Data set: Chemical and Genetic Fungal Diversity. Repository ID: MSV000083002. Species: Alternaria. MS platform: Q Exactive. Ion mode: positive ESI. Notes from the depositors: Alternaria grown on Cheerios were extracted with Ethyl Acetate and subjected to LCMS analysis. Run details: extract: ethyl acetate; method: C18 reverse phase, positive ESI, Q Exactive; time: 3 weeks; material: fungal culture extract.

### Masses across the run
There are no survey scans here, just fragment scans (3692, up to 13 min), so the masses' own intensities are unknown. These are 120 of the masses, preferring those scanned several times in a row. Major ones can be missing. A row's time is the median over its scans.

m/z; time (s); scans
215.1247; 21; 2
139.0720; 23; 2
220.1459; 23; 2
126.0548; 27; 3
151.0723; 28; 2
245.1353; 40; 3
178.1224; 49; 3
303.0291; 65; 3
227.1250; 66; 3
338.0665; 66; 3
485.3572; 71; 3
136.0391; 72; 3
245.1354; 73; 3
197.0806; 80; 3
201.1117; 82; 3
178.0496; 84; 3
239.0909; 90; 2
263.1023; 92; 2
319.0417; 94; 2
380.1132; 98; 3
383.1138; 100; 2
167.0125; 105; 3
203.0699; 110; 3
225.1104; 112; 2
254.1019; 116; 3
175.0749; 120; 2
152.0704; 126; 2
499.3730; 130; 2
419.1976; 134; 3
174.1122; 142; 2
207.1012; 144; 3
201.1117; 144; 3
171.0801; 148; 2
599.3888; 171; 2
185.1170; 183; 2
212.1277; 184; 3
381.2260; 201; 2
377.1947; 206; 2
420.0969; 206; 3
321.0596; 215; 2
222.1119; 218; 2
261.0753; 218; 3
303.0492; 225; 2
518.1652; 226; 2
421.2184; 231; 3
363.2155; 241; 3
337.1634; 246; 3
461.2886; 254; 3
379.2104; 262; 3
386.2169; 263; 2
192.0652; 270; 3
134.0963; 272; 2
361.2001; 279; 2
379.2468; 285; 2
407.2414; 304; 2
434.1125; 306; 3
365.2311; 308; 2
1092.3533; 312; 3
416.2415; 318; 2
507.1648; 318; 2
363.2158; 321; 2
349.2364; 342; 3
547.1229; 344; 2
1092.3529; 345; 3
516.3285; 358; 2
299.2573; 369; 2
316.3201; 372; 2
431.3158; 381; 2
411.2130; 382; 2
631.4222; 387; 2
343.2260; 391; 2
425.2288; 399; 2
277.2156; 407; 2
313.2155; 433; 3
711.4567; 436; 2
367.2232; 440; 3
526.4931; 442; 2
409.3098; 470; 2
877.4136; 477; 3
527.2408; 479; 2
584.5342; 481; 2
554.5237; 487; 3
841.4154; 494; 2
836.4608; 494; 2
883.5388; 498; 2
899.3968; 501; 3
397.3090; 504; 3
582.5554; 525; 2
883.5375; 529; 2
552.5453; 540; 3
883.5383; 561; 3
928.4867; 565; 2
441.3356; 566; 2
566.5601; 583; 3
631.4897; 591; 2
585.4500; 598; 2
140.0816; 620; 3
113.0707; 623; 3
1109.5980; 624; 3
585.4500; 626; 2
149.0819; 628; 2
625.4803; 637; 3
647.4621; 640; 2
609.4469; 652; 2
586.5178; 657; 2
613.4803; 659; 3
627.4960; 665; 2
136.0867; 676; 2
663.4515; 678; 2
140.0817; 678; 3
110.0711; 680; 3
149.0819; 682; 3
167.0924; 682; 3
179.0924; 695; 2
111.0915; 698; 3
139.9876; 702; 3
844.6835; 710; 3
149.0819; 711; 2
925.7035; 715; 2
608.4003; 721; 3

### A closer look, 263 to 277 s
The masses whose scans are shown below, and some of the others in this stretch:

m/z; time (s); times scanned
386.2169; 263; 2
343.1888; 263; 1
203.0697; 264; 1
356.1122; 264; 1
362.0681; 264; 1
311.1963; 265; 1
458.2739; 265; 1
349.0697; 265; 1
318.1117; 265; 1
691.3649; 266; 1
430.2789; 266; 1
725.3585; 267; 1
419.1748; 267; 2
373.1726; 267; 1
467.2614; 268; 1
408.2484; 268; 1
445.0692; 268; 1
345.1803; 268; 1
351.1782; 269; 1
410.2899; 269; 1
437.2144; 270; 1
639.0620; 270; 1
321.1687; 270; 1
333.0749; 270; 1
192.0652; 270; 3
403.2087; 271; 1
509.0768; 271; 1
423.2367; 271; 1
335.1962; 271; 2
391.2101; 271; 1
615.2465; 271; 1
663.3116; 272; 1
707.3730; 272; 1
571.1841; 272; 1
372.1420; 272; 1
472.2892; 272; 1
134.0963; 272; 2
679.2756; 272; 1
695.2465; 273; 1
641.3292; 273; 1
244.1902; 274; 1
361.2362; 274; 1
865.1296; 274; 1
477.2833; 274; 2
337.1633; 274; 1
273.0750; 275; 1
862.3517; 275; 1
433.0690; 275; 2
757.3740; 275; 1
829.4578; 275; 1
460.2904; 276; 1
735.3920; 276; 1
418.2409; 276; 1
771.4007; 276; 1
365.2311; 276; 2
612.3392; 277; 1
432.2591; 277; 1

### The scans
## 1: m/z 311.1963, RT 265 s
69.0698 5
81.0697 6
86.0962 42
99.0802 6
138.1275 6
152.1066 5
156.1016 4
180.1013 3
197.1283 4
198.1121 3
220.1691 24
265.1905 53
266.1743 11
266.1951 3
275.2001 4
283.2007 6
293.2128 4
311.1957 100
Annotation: Best ion formula, uncertain: C16H27N2O4+. A better scan would help confirm this.
Peak assignments: 69.0698 = C5H9+ | 81.0697 = C6H9+ | 86.0962 = C5H12N+ | 99.0802 = C6H11O+ | 138.1275 = C9H16N+ | 152.1066 = C9H14NO+ | 156.1016 = C8H14NO2+ | 180.1013 = C10H14NO2+ | 197.1283 = C10H17N2O2+ | 198.1121 = C10H16NO3+ | 220.1691 = C14H22NO+ | 265.1905 = C15H25N2O2+ | 266.1743 = C15H24NO3+ | 283.2007 = C15H27N2O3+ | 311.1957 = precursor

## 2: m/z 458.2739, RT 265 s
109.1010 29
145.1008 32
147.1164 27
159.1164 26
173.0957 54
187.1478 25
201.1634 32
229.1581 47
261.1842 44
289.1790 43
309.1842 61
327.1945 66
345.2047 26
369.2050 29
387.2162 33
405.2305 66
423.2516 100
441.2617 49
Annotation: C23H40NO8+; most likely C23H36O8 as [M+NH4]+. No structure assigned.
Peak assignments: 109.1010 = C8H13+ | 145.1008 = C11H13+ | 147.1164 = C11H15+ | 159.1164 = C12H15+ | 173.0957 = C12H13O+ | 187.1478 = C14H19+ | 201.1634 = C15H21+ | 229.1581 = C16H21O+ | 261.1842 = C17H25O2+ | 309.1842 = C21H25O2+ | 327.1945 = C21H27O3+ | 345.2047 = C21H29O4+ | 369.2050 = C23H29O4+ | 387.2162 = C23H31O5+

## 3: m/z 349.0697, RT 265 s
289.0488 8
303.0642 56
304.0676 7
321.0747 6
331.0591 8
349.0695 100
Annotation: C20H13O6+; most likely C20H12O6 as [M+H]+. No structure assigned.
Possible structures for C20H12O6 [M+H]+ (probability): O=c1ccc2c3c4c(c(O)cc3c3ccc(O)c1c3-2)C(O)C1OC1C=4O, p=0.18 | Daldinone B, O=C1C(O)c2c(O)cc3c(c2C2OC12)-c1ccc(O)c2c(O)ccc-3c12, p=0.04 | Altertoxin III, O=C1c2c(O)ccc3c2C(c2ccc(O)c4c2C3C2OC2C4=O)C2OC12, p=0.04 | O=C1c2c(O)ccc3c2C(C2OC12)C1c2c-3ccc(O)c2C(=O)C2OC21 (in silico), p=0.04 | other, p=0.70
Peak assignments: 303.0642 = C19H11O4+ | 321.0747 = C19H13O5+ | 331.0591 = C20H11O5+ | 349.0695 = precursor

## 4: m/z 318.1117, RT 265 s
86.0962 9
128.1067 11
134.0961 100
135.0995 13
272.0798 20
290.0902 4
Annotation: By mass alone: 134.0961 C9H12N+, 128.1067 C7H14NO+, 86.0962 C5H12N+. Candidate ion formulas, none certain: C20H16NO3+ 0.55. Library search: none.

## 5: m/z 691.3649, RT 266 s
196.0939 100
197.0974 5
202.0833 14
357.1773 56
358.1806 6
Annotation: Best ion formula, uncertain: C36H52N4NaO8+. Likely class: Carboxylic acids and derivatives.
Peak assignments: 196.0939 = C8H15NNaO3+ | 202.0833 = C10H13NNaO2+

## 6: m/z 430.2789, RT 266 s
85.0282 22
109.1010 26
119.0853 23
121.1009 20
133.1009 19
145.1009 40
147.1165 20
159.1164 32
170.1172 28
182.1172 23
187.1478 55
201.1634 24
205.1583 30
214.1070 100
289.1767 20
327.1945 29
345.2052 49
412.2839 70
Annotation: Best ion formula, uncertain: C22H40NO7+. A better scan would help confirm this.
Peak assignments: 85.0282 = C4H5O2+ | 109.1010 = C8H13+ | 119.0853 = C9H11+ | 133.1009 = C10H13+ | 145.1009 = C11H13+ | 147.1165 = C11H15+ | 159.1164 = C12H15+ | 170.1172 = C9H16NO2+ | 182.1172 = C10H16NO2+ | 187.1478 = C14H19+ | 201.1634 = C15H21+ | 205.1583 = C14H21O+ | 214.1070 = C10H16NO4+ | 327.1945 = C21H27O3+ | 345.2052 = C21H29O4+

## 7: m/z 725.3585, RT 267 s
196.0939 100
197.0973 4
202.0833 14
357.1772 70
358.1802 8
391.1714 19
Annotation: Best ion formula, uncertain: C33H57O17+. Another ion of the same compound would help confirm this.

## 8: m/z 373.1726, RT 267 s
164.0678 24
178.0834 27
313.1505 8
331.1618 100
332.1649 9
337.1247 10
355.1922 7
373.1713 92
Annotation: Best ion formula, uncertain: C18H26N2NaO5+.
Possible structures for C18H26N2O5 [M+Na]+ (probability): COC(=O)C(Cc1ccc(O)cc1)NC(=O)C(CC(C)C)NC(C)=O, p=0.06 | COc1ccc(N(CCC(=O)NCC2CCCO2)C(C)=O)c(OC)c1, p=0.05 | COc1ccc(N(CCNC(=O)C2CCOCC2)C(C)=O)c(OC)c1, p=0.04 | other, p=0.85
Peak assignments: 164.0678 = C7H11NNaO2+ | 178.0834 = C8H13NNaO2+ | 331.1618 = C16H24N2NaO4+ | 373.1713 = precursor

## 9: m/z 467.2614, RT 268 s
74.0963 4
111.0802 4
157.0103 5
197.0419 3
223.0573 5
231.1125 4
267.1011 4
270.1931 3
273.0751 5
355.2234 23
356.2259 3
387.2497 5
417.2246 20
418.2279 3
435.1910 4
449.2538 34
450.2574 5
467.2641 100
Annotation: By mass alone: 111.0802 C7H11O+, 74.0963 C4H12N+. No formula scored well. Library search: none.

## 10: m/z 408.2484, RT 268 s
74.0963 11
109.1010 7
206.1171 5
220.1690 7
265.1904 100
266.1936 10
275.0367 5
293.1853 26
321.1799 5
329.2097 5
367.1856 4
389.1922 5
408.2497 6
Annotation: Best ion formula, uncertain: C21H34N3O5+. The call may need more than this one scan.
Peak assignments: 74.0963 = C4H12N+ | 109.1010 = C8H13+ | 206.1171 = C12H16NO2+ | 220.1690 = C14H22NO+ | 265.1904 = C15H25N2O2+ | 293.1853 = C16H25N2O3+ | 321.1799 = C17H25N2O4+ | 408.2497 = precursor

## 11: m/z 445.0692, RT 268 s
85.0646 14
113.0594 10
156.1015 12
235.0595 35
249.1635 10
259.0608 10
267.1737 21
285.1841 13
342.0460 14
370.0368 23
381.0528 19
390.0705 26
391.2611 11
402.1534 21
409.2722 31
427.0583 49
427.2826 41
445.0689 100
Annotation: Best ion formula, uncertain: C20H17N2O8S+. A better scan would help confirm this.

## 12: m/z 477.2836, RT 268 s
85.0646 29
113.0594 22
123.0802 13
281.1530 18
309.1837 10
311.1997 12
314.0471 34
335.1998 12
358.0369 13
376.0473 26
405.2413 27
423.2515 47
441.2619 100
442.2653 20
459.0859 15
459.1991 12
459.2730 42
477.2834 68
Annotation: C27H41O7+; most likely C27H40O7 as [M+H]+. No structure assigned.
Peak assignments: 85.0646 = C5H9O+ | 113.0594 = C6H9O2+ | 123.0802 = C8H11O+ | 311.1997 = C21H27O2+ | 405.2413 = C27H33O3+ | 423.2515 = C27H35O4+ | 441.2619 = C27H37O5+ | 459.2730 = C27H39O6+ | 477.2834 = precursor

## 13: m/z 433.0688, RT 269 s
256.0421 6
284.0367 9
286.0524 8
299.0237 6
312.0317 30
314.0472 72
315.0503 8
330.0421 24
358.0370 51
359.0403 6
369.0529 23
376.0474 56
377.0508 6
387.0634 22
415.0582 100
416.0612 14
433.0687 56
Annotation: Probably not a sample metabolite as such: iron adduct ion, FeC18H21N2O7+.

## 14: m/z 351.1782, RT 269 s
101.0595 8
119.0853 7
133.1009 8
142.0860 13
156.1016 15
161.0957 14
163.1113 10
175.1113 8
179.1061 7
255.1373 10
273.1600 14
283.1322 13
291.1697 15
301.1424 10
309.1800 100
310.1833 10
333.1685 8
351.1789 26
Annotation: Best ion formula, uncertain: C19H27O6+. A better scan would help confirm this. Some main peaks are unassigned, so the spectrum may be mixed.

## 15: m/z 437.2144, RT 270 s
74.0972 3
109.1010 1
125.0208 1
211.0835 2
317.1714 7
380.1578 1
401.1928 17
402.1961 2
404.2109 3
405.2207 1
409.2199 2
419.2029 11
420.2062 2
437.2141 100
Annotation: Likely Tentoxin, CC(C)CC1NC(=O)C(C)N(C)C(=O)CNC(=O)C(=Cc2ccccc2)N(C)C1=O or a close isomer (C22H30N4O4, [M+Na]+). A better scan would help confirm this.
Peak assignments: 74.0972 = C4H12N+ | 109.1010 = C8H13+ | 125.0208 = C4H6NaO3+ | 211.0835 = C11H12N2NaO+ | 317.1714 = C17H26NaO4+ | 380.1578 = C19H23N3NaO4+ | 409.2199 = C21H30N4NaO3+ | 437.2141 = precursor

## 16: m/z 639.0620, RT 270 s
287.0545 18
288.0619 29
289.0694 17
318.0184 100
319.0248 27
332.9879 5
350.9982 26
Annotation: Candidate ion formulas, none certain: C24H24NaO17S+ 0.24. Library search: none.

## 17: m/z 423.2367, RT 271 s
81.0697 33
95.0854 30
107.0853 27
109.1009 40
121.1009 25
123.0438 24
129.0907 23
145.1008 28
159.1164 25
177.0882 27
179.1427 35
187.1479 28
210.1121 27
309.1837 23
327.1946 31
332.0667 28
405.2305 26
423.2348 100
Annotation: Best ion formula, uncertain: C23H35O7+. Another ion of the same compound would help confirm this.
Peak assignments: 81.0697 = C6H9+ | 95.0854 = C7H11+ | 107.0853 = C8H11+ | 109.1009 = C8H13+ | 123.0438 = C7H7O2+ | 129.0907 = C7H13O2+ | 145.1008 = C11H13+ | 159.1164 = C12H15+ | 179.1427 = C12H19O+ | 187.1479 = C14H19+ | 309.1837 = C21H25O2+ | 327.1946 = C21H27O3+ | 423.2348 = precursor

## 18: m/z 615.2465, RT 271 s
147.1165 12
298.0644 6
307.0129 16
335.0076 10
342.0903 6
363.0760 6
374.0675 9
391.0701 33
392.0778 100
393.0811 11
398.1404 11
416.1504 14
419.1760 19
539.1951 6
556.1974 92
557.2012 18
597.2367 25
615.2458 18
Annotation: Precursor loses H2O to 597.2367. Candidate ion formulas, none certain: C30H36FN4O9+ 0.57; C38H35N2O6+ 0.29; C30H39N4O8S+ 0.14. If right, neutral C30H35FN4O9, [M+H]+. Assuming C30H36FN4O9+: fragments: 556.1974 C29H31FNO9+, 416.1504 C22H23FNO6+, 398.1404 C22H21FNO5+, 392.0778 C18H15FNO8+, 374.0675 C18H13FNO7+, 363.0760 C20H12FN2O4+, 147.1165 C11H15+. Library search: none.

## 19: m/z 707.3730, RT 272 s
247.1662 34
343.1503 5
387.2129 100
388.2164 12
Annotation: Candidate ion formulas, none certain: C39H56NaO10+ 0.10. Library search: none.

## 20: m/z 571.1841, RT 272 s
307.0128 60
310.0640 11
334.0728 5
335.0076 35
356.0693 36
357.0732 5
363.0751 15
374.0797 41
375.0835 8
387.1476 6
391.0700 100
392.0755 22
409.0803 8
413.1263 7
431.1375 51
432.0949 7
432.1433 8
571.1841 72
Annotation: Candidate ion formulas, none certain: C27H31N4O8S+ 0.36. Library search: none.

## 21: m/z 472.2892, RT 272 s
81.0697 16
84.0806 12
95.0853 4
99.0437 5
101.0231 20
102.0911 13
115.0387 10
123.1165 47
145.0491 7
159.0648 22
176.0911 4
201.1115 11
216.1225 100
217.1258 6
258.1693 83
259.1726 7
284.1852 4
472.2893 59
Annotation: Best ion formula, uncertain: C24H42NO8+. A better scan would help confirm this.
Peak assignments: 81.0697 = C6H9+ | 84.0806 = C5H10N+ | 95.0853 = C7H11+ | 99.0437 = C5H7O2+ | 101.0231 = C4H5O3+ | 102.0911 = C5H12NO+ | 115.0387 = C5H7O3+ | 123.1165 = C9H15+ | 145.0491 = C6H9O4+ | 159.0648 = C7H11O4+ | 176.0911 = C7H14NO4+ | 201.1115 = C10H17O4+ | 216.1225 = C10H18NO4+ | 258.1693 = C13H24NO4+ | 284.1852 = C15H26NO4+ | 472.2893 = precursor

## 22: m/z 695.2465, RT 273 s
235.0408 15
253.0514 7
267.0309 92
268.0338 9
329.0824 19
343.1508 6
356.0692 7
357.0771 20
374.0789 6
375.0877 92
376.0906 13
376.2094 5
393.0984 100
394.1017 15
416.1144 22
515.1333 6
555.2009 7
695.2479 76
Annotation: Candidate ion formulas, none certain: C39H36N4NaO7+ 0.10. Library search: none.

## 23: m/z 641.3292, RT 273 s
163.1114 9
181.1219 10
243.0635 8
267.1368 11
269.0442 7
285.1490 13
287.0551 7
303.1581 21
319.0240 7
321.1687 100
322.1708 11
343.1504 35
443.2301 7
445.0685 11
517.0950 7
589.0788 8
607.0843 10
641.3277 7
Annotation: Best ion formula, uncertain: C36H49O10+. A better scan would help confirm this.
Peak assignments: 163.1114 = C11H15O+ | 181.1219 = C11H17O2+ | 267.1368 = C18H19O2+ | 269.0442 = C15H9O5+ | 287.0551 = C15H11O6+ | 303.1581 = C18H23O4+ | 321.1687 = C18H25O5+ | 641.3277 = precursor

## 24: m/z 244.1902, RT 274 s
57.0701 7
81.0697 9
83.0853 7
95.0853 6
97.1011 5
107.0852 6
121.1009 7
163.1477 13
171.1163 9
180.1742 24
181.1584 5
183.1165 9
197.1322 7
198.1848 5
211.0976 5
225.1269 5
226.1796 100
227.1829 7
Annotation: C13H26NO3+; most likely C13H25NO3 as [M+H]+. No structure assigned.
Possible structures for C13H25NO3 [M+H]+ (probability): 13-amino-13-oxotridecanoic acid, NC(=O)CCCCCCCCCCCC(=O)O (in silico), p=0.21 | other, p=0.79
Peak assignments: 57.0701 = C4H9+ | 81.0697 = C6H9+ | 83.0853 = C6H11+ | 95.0853 = C7H11+ | 97.1011 = C7H13+ | 107.0852 = C8H11+ | 163.1477 = C12H19+ | 180.1742 = C12H22N+ | 181.1584 = C12H21O+ | 198.1848 = C12H24NO+ | 226.1796 = C13H24NO2+

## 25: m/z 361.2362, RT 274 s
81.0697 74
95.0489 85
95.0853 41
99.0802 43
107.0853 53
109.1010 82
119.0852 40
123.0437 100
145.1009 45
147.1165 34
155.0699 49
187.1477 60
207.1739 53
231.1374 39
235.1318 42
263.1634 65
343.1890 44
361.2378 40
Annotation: The ion is C22H33O4+.
Peak assignments: 81.0697 = C6H9+ | 95.0489 = C6H7O+ | 95.0853 = C7H11+ | 99.0802 = C6H11O+ | 107.0853 = C8H11+ | 109.1010 = C8H13+ | 119.0852 = C9H11+ | 123.0437 = C7H7O2+ | 145.1009 = C11H13+ | 147.1165 = C11H15+ | 155.0699 = C8H11O3+ | 187.1477 = C14H19+ | 207.1739 = C14H23O+ | 231.1374 = C15H19O2+ | 235.1318 = C14H19O3+ | 263.1634 = C16H23O3+ | 361.2378 = precursor

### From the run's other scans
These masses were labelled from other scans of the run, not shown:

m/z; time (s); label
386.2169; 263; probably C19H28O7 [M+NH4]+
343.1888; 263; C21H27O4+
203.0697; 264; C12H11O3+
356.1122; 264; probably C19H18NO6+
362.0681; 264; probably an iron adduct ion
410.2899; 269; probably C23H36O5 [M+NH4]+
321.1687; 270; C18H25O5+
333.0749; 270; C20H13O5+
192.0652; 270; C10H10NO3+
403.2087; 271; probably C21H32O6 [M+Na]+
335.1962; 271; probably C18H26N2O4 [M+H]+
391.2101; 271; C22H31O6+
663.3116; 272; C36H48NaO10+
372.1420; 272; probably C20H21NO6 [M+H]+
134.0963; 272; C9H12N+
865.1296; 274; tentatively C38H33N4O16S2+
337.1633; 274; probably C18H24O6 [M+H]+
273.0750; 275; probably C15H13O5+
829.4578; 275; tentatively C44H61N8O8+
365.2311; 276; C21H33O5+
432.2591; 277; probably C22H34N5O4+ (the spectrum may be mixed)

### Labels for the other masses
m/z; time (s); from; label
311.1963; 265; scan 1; tentatively C16H27N2O4+
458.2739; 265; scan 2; probably C23H36O8 [M+NH4]+
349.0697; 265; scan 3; probably C20H12O6 [M+H]+
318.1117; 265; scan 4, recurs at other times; not assigned (perhaps background, or a peak's tail)
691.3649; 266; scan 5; tentatively C36H52N4NaO8+
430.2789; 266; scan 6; tentatively C22H40NO7+
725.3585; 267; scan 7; tentatively C33H57O17+
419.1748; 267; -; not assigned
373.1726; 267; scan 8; tentatively C18H26N2NaO5+
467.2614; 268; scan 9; not assigned
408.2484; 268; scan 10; tentatively C21H34N3O5+
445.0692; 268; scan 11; tentatively C20H17N2O8S+
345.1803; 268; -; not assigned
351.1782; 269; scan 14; tentatively C19H27O6+ (the spectrum may be mixed)
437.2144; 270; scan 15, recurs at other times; likely Tentoxin or an isomer, C22H30N4O4 [M+Na]+ (perhaps background, or a peak's tail)
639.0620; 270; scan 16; not assigned
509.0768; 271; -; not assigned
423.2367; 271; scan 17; tentatively C23H35O7+
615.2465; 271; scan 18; not assigned
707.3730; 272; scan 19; not assigned
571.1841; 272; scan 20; not assigned
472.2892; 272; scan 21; tentatively C24H42NO8+
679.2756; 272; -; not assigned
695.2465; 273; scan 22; not assigned
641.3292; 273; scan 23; tentatively C36H49O10+
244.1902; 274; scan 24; probably C13H25NO3 [M+H]+
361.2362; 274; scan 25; C22H33O4+
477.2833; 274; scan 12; probably C27H40O7 [M+H]+
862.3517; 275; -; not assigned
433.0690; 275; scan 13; probably an iron adduct ion
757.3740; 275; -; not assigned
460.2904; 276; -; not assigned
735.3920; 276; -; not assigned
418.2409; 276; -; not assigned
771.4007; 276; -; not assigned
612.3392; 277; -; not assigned